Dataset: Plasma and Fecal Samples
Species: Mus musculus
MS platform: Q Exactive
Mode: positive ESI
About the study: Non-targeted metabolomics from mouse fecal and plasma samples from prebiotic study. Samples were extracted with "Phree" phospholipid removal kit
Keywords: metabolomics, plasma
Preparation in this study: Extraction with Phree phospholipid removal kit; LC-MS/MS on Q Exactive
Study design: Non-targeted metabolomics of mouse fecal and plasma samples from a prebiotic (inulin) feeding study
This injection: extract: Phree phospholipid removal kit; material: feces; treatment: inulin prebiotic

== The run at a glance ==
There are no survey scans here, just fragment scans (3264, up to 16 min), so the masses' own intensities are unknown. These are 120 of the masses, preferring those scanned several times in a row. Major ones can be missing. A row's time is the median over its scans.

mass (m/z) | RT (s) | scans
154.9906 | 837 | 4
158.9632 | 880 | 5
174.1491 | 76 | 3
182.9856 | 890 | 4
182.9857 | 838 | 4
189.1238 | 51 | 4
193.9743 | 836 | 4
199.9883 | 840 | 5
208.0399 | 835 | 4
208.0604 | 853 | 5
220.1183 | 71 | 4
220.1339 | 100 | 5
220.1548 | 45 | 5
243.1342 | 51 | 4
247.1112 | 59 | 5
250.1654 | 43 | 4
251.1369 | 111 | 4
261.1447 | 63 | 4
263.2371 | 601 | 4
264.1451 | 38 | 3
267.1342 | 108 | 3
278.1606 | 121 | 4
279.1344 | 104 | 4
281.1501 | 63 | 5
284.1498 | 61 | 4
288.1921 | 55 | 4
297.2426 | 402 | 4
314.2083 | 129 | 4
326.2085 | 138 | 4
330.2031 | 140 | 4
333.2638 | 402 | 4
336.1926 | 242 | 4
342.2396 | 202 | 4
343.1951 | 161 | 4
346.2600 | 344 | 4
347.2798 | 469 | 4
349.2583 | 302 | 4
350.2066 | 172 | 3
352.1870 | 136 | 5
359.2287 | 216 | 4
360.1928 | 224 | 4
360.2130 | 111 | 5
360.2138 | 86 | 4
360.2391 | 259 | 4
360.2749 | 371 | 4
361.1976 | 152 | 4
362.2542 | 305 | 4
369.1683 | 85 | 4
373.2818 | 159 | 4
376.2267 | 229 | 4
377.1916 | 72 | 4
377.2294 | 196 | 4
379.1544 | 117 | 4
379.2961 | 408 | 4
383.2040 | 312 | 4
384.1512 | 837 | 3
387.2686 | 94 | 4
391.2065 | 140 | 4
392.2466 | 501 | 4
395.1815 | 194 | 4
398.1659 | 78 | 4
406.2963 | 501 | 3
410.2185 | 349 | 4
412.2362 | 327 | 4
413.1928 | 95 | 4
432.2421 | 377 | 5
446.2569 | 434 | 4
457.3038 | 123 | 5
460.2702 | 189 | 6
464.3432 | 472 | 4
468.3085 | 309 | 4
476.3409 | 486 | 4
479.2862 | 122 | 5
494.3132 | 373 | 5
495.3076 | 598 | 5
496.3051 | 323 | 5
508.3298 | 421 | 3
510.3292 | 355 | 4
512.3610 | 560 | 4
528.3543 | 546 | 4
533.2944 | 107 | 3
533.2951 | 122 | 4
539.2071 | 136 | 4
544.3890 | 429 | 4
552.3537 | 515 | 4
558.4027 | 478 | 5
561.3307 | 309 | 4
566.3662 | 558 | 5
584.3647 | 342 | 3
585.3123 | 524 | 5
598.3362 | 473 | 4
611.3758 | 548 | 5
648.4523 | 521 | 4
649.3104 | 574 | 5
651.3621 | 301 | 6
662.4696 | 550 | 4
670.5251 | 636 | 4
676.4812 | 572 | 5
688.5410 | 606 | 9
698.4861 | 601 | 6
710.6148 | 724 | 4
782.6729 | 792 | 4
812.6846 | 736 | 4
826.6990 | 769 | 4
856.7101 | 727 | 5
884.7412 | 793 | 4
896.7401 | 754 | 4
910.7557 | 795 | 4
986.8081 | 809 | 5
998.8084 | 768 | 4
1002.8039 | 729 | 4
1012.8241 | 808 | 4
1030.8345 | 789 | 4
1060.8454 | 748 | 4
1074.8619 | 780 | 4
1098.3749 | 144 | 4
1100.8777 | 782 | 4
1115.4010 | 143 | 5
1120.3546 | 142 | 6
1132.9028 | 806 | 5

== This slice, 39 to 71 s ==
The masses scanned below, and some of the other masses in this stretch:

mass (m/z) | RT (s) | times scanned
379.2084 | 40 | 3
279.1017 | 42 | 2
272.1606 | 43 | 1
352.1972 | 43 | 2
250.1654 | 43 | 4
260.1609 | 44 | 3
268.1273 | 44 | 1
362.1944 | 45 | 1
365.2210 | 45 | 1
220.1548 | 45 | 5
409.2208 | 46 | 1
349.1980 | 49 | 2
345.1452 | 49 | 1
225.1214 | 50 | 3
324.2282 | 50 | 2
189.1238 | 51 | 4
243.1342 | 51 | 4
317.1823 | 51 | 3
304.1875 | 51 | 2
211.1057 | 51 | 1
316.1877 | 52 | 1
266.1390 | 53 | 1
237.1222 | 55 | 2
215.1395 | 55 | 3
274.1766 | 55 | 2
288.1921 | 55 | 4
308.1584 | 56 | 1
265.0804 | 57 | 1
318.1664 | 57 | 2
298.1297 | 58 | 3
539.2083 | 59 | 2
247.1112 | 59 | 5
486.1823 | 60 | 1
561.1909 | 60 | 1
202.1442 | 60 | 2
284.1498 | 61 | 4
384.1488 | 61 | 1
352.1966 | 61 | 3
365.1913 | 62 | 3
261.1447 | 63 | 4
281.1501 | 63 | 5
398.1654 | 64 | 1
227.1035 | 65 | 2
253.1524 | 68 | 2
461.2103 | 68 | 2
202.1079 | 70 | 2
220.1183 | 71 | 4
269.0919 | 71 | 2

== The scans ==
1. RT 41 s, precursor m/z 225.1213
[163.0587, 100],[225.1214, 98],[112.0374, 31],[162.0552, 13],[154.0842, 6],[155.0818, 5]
Tentative composition C9H18N2NaO3+. A better scan would help confirm this.

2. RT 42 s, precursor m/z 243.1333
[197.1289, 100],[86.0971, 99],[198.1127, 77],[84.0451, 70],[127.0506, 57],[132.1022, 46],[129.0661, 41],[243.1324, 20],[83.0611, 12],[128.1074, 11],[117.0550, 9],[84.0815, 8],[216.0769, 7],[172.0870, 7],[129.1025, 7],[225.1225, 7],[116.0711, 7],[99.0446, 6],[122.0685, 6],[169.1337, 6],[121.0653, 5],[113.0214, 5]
Assigned ions: 198.1127 C10H16NO3+, 197.1289 C10H17N2O2+, 86.0971 C5H12N+. Ion formula C11H19N2O4+; adduct and structure open. Estimated probability 1.00. Likely class: Carboxylic acids and derivatives.

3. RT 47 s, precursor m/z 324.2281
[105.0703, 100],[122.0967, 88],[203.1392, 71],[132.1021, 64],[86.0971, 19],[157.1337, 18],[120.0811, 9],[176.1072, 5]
C17H30N3O3+; most likely C17H29N3O3 as [M+H]+. No structure assigned. A better scan would help confirm this. Estimated probability 0.79.

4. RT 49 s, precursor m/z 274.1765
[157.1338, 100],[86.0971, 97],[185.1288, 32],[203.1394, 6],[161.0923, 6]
Assigned product ions: 203.1394 C9H19N2O3+, 185.1288 C9H17N2O2+, 161.0923 C6H13N2O3+, 157.1338 C8H17N2O+, 86.0971 C5H12N+. C12H24N3O4+; most likely C12H23N3O4 as [M+H]+. No structure assigned. Estimated probability 1.00.
Chance of each structure for C12H23N3O4 [M+H]+: Ile-Ala-Ala, CCC(C)C(N)C(=O)NC(C)C(=O)NC(C)C(=O)O (13%); Leu-Ala-Ala, CC(C)CC(N)C(=O)NC(C)C(=O)NC(C)C(=O)O (7%); Ala-Ile-Ala, CCC(C)C(NC(=O)C(C)N)C(=O)NC(C)C(=O)O (5%); Ala-Leu-Ala, CC(C)CC(NC(=O)C(C)N)C(=O)NC(C)C(=O)O (3%); not listed (72%)

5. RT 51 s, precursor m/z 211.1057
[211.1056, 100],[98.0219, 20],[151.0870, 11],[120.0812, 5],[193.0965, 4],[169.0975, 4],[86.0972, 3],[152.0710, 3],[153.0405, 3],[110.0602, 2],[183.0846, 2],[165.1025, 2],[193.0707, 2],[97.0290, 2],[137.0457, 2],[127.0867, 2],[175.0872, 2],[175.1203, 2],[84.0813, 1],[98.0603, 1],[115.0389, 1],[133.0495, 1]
Mass differences fit H2O to 193.0965. Assigned product ions: 151.0870 C8H11N2O+, 120.0812 C8H10N+, 98.0219 C2H5NNaO2+. Tentative composition C8H16N2NaO3+. Estimated probability 0.59.

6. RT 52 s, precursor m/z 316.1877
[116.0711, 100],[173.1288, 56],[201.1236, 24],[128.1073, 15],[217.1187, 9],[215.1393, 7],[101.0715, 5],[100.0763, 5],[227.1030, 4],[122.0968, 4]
Assigned product ions: 201.1236 C9H17N2O3+, 173.1288 C8H17N2O2+, 128.1073 C7H14NO+, 116.0711 C5H10NO2+. C14H26N3O5+; most likely C14H25N3O5 as [M+H]+. No structure assigned. Estimated probability 0.97. Likely class: Carboxylic acids and derivatives.
Chance of each structure for C14H25N3O5 [M+H]+: Thr-Val-Pro, CC(C)C(NC(=O)C(N)C(C)O)C(=O)N1CCCC1C(=O)O (29%); Val-Thr-Pro, CC(C)C(N)C(=O)NC(C(=O)N1CCCC1C(=O)O)C(C)O (5%); Leu-Ser-Pro, CC(C)CC(N)C(=O)NC(CO)C(=O)N1CCCC1C(=O)O (4%); Ser-Leu-Pro, CC(C)CC(NC(=O)C(N)CO)C(=O)N1CCCC1C(=O)O (4%); not listed (58%)

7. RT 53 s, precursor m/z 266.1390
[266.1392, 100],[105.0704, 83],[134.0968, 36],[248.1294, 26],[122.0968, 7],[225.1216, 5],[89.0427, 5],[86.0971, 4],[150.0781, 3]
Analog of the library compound (O=C(O)C(O)C(O)C(O)C(O)CNCCc1ccccc1); mass difference -34.0055, -H2O2. Likely C14H19NO4, observed as [M+H]+. Treat the relationship as a lead only.

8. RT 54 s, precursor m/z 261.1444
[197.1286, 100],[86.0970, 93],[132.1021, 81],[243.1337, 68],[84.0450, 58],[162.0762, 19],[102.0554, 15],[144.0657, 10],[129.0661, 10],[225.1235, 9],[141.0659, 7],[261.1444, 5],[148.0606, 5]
C11H21N2O5+; most likely C11H20N2O5 as [M+H]+. No structure assigned. Estimated probability 0.97. Likely class: Carboxylic acids and derivatives.
Chance of each structure for C11H20N2O5 [M+H]+: glutamylisoleucine, CCC(C)C(NC(=O)C(N)CCC(=O)O)C(=O)O (43%); Glu-Leu, CC(C)CC(NC(=O)C(N)CCC(=O)O)C(=O)O (3%); gamma-Glu-Ile, CCC(C)C(NC(=O)CCC(N)C(=O)O)C(=O)O (3%); not listed (51%)

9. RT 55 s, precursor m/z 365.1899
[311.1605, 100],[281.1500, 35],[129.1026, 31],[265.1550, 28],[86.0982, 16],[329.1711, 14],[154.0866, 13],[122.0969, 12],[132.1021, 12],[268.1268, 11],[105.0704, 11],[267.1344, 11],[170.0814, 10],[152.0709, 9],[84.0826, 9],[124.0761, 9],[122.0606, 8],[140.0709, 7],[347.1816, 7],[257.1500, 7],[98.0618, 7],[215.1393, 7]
C15H29N2O8+; most likely C15H28N2O8 as [M+H]+. No structure assigned. Estimated probability 0.73.

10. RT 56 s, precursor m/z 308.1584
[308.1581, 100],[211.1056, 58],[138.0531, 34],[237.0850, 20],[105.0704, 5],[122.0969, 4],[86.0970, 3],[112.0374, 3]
Tentative composition C13H23N3NaO4+. Estimated probability 0.74.
Chance of each structure for C13H23N3O4 [M+Na]+: Ala-Val-Pro, CC(N)C(=O)NC(C(=O)N1CCCC1C(=O)O)C(C)C (22%); not listed (78%)

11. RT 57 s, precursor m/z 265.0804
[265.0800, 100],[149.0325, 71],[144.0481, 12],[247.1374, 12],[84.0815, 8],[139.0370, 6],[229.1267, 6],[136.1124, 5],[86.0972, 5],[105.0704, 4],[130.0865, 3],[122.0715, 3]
[M+Na]+ of C10H14N2O5; best candidate, uncertain: Thymidine, Cc1cn(C2CC(O)C(CO)O2)c(=O)[nH]c1=O. A better scan would help confirm this. Estimated probability 0.61.
Chance of each structure for C10H14N2O5 [M+Na]+: Thymidine, Cc1cn(C2CC(O)C(CO)O2)c(=O)[nH]c1=O (61%); Cc1cn(C2OCC(O)C2CO)c(=O)nc1O (4%); not listed (35%)

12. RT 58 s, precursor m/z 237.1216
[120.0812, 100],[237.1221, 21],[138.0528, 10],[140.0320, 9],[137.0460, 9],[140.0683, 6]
Assigned ions: 138.0528 C5H9NNaO2+, 120.0812 C8H10N+. Tentative composition C10H18N2NaO3+. Estimated probability 0.57.

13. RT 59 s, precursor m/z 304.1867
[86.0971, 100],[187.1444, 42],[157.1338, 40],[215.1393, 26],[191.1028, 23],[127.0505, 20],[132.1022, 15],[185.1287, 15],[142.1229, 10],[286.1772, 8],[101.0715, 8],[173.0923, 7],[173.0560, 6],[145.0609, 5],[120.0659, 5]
Assigned ions: 215.1393 C10H19N2O3+, 187.1444 C9H19N2O2+, 157.1338 C8H17N2O+, 86.0971 C5H12N+. C13H26N3O5+; most likely C13H25N3O5 as [M+H]+. No structure assigned. Estimated probability 0.98. Likely class: Polypeptides.
Chance of each structure for C13H25N3O5 [M+H]+: Leu-Ala-Thr, CC(C)CC(N)C(=O)NC(C)C(=O)NC(C(=O)O)C(C)O (11%); not listed (89%)

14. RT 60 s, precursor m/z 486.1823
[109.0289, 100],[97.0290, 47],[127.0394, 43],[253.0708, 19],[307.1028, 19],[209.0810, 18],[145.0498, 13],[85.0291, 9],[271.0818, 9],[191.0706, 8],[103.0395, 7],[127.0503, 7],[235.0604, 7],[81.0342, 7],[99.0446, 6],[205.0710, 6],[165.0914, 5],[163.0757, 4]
Peaks explained: 253.0708 C12H13O6+, 127.0394 C6H7O3+, 109.0289 C6H5O2+, 97.0290 C5H5O2+. C18H32NO14+; most likely C18H28O14 as [M+NH4]+. No structure assigned. Estimated probability 0.96.

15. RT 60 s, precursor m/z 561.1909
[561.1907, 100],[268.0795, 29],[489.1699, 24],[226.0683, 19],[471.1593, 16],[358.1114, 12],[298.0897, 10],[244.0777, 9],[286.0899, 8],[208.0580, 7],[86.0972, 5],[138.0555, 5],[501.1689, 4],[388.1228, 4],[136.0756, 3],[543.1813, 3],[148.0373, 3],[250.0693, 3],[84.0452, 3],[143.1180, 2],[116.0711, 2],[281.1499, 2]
Mass differences fit C2H4O2 to 501.1689, C8H13NO5 to 358.1114. Likely (NAG)(DAM)-None, CC(=O)NC1C(OC2C(COC(C)=O)OC(O)C(NC(C)=O)C2OC(C)C(=O)O)OC(CO)C(O)C1O or a close isomer (C21H34N2O14, [M+Na]+). Estimated probability 0.89. Likely class: Organooxygen compounds.
Chance of each structure for C21H34N2O14 [M+Na]+: (NAG)(DAM)-None, CC(=O)NC1C(OC2C(COC(C)=O)OC(O)C(NC(C)=O)C2OC(C)C(=O)O)OC(CO)C(O)C1O (47%); (DAG)(NAM)-None, CC(=O)NC1C(OC2C(CO)OC(O)C(NC(C)=O)C2OC(C)C(=O)O)OC(COC(C)=O)C(O)C1O (7%); not listed (46%)

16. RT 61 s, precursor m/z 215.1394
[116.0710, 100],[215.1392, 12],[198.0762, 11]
C10H19N2O3+; most likely C10H18N2O3 as [M+H]+. No structure assigned. Estimated probability 0.81. Likely class: Carboxylic acids and derivatives.

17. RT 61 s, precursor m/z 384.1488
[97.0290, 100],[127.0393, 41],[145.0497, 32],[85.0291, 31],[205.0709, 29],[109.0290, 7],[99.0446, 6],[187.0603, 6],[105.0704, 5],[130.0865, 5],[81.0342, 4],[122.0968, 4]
Assigned product ions: 145.0497 C6H9O4+, 127.0393 C6H7O3+, 97.0290 C5H5O2+. C14H26NO11+; most likely C14H22O11 as [M+NH4]+. No structure assigned. Estimated probability 0.91.

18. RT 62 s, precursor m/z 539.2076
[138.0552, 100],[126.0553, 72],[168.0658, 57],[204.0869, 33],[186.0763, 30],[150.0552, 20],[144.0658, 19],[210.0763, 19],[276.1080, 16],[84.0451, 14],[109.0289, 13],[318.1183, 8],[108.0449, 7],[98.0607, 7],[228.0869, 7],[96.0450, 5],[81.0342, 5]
Elutes with scan 15, and the two masses fit one molecule, C21H34N2O14, as [M+Na]+ there and [M+H]+ here. Marker ions: 204.0869 HexNAc oxonium. [M+H]+ of (NAG)(DAM)-None (C21H34N2O14); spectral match. CC(=O)NC1C(OC2C(COC(C)=O)OC(O)C(NC(C)=O)C2OC(C)C(=O)O)OC(CO)C(O)C1O Stereochemistry is not determined. Compound class: Organic oxygen compounds / Organooxygen compounds.

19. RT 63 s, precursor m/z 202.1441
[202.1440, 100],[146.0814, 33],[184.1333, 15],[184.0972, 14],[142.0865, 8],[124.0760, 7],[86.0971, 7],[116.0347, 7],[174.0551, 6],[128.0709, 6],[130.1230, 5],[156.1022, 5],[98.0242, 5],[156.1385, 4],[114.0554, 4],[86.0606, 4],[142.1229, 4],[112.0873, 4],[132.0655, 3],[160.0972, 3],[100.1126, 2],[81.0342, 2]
Mass differences fit H2O to 184.1333, CH2O2 to 156.1385, C2H6O to 156.1022, C4H8 to 146.0814. Fragment formulas: 184.1333 C10H18NO2+, 146.0814 C6H12NO3+. C10H20NO3+; most likely C10H19NO3 as [M+H]+. No structure assigned. Estimated probability 0.72.

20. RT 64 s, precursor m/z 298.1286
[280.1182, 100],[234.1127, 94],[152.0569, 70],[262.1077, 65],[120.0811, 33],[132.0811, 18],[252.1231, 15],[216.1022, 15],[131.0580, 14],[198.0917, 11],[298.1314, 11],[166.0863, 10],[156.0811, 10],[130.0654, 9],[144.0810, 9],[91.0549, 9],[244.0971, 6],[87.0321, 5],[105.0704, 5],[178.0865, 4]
C14H20NO6+; most likely C14H19NO6 as [M+H]+. No structure assigned. Estimated probability 0.96. Likely class: Carboxylic acids and derivatives.
Chance of each structure for C14H19NO6 [M+H]+: O=C(O)C(Cc1ccccc1)NCC1(O)OCC(O)C1O (24%); O=C(O)C(Cc1ccccc1)NCC(=O)C(O)C(O)CO (19%); not listed (57%)

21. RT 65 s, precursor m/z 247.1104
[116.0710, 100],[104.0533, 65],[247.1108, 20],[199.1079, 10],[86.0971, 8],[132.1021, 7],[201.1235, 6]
Likely Methionylproline, CSCCC(N)C(=O)N1CCCC1C(=O)O or a close isomer (C10H18N2O3S, [M+H]+). Estimated probability 0.78.

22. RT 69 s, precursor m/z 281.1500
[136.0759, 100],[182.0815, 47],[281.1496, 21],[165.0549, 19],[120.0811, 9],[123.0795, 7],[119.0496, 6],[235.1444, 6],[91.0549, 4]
Ion formula C14H21N2O4+; adduct and structure open. Estimated probability 1.00. Likely class: Carboxylic acids and derivatives.

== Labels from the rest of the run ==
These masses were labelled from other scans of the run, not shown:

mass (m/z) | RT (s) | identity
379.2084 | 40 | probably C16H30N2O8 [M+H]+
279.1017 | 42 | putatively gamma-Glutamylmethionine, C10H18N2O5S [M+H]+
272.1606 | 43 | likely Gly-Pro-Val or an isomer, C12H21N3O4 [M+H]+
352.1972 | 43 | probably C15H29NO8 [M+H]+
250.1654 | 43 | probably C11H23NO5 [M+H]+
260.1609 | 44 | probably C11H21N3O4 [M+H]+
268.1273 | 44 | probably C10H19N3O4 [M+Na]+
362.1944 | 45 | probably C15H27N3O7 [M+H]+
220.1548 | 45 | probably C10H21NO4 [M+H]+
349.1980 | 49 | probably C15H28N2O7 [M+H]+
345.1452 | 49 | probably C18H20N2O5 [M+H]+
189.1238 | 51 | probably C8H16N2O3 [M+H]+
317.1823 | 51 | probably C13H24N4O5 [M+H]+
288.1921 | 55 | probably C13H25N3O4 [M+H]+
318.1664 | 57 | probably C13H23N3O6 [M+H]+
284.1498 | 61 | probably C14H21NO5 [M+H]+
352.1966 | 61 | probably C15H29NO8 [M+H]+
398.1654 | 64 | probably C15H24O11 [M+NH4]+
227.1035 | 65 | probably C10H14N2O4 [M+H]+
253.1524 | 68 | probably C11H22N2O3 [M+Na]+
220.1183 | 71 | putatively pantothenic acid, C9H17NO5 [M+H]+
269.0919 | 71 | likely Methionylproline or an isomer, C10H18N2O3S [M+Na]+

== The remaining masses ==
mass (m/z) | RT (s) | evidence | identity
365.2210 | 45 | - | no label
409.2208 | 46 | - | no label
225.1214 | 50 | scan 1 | tentatively C9H18N2NaO3+
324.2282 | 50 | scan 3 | probably C17H29N3O3 [M+H]+
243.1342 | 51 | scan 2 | C11H19N2O4+
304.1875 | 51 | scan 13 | probably C13H25N3O5 [M+H]+
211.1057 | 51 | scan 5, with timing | probably [M+Na]+ of the molecule that gives 189.1238 (C8H16N2O3)
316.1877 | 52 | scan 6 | probably C14H25N3O5 [M+H]+
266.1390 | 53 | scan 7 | probably C14H19NO4 [M+H]+
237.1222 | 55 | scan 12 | tentatively C10H18N2NaO3+
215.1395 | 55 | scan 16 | probably C10H18N2O3 [M+H]+
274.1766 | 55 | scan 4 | probably C12H23N3O4 [M+H]+
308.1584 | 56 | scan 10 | tentatively C13H23N3NaO4+
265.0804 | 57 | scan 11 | tentatively Thymidine, C10H14N2O5 [M+Na]+
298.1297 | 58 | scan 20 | probably C14H19NO6 [M+H]+
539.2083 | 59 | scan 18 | putatively (NAG)(DAM)-None, C21H34N2O14 [M+H]+
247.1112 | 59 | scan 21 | likely Methionylproline or an isomer, C10H18N2O3S [M+H]+
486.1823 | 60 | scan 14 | probably C18H28O14 [M+NH4]+
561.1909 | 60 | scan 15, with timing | probably [M+Na]+ of the molecule that gives 539.2083 (putatively (NAG)(DAM)-None)
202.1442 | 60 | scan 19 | probably C10H19NO3 [M+H]+
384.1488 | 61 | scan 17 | probably C14H22O11 [M+NH4]+
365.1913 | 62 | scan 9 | probably C15H28N2O8 [M+H]+
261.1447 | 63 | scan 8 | probably C11H20N2O5 [M+H]+
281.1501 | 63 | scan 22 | C14H21N2O4+
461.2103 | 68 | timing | probably [2M+Na]+ of the molecule that gives 220.1183 (putatively pantothenic acid)
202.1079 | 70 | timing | probably [M+H-H2O]+ of the molecule that gives 220.1183 (putatively pantothenic acid)

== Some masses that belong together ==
- At 51 s, 2 masses probably come from one molecule, C8H16N2O3: 189.1238 [M+H]+ and 211.1057 [M+Na]+.
- At 59 s, 2 masses probably come from one molecule, putatively (NAG)(DAM)-None (C21H34N2O14): 539.2083 [M+H]+ and 561.1909 [M+Na]+.
- At 71 s, 3 masses probably come from one molecule, putatively pantothenic acid (C9H17NO5): 220.1183 [M+H]+, 202.1079 [M+H-H2O]+ and 461.2103 [2M+Na]+.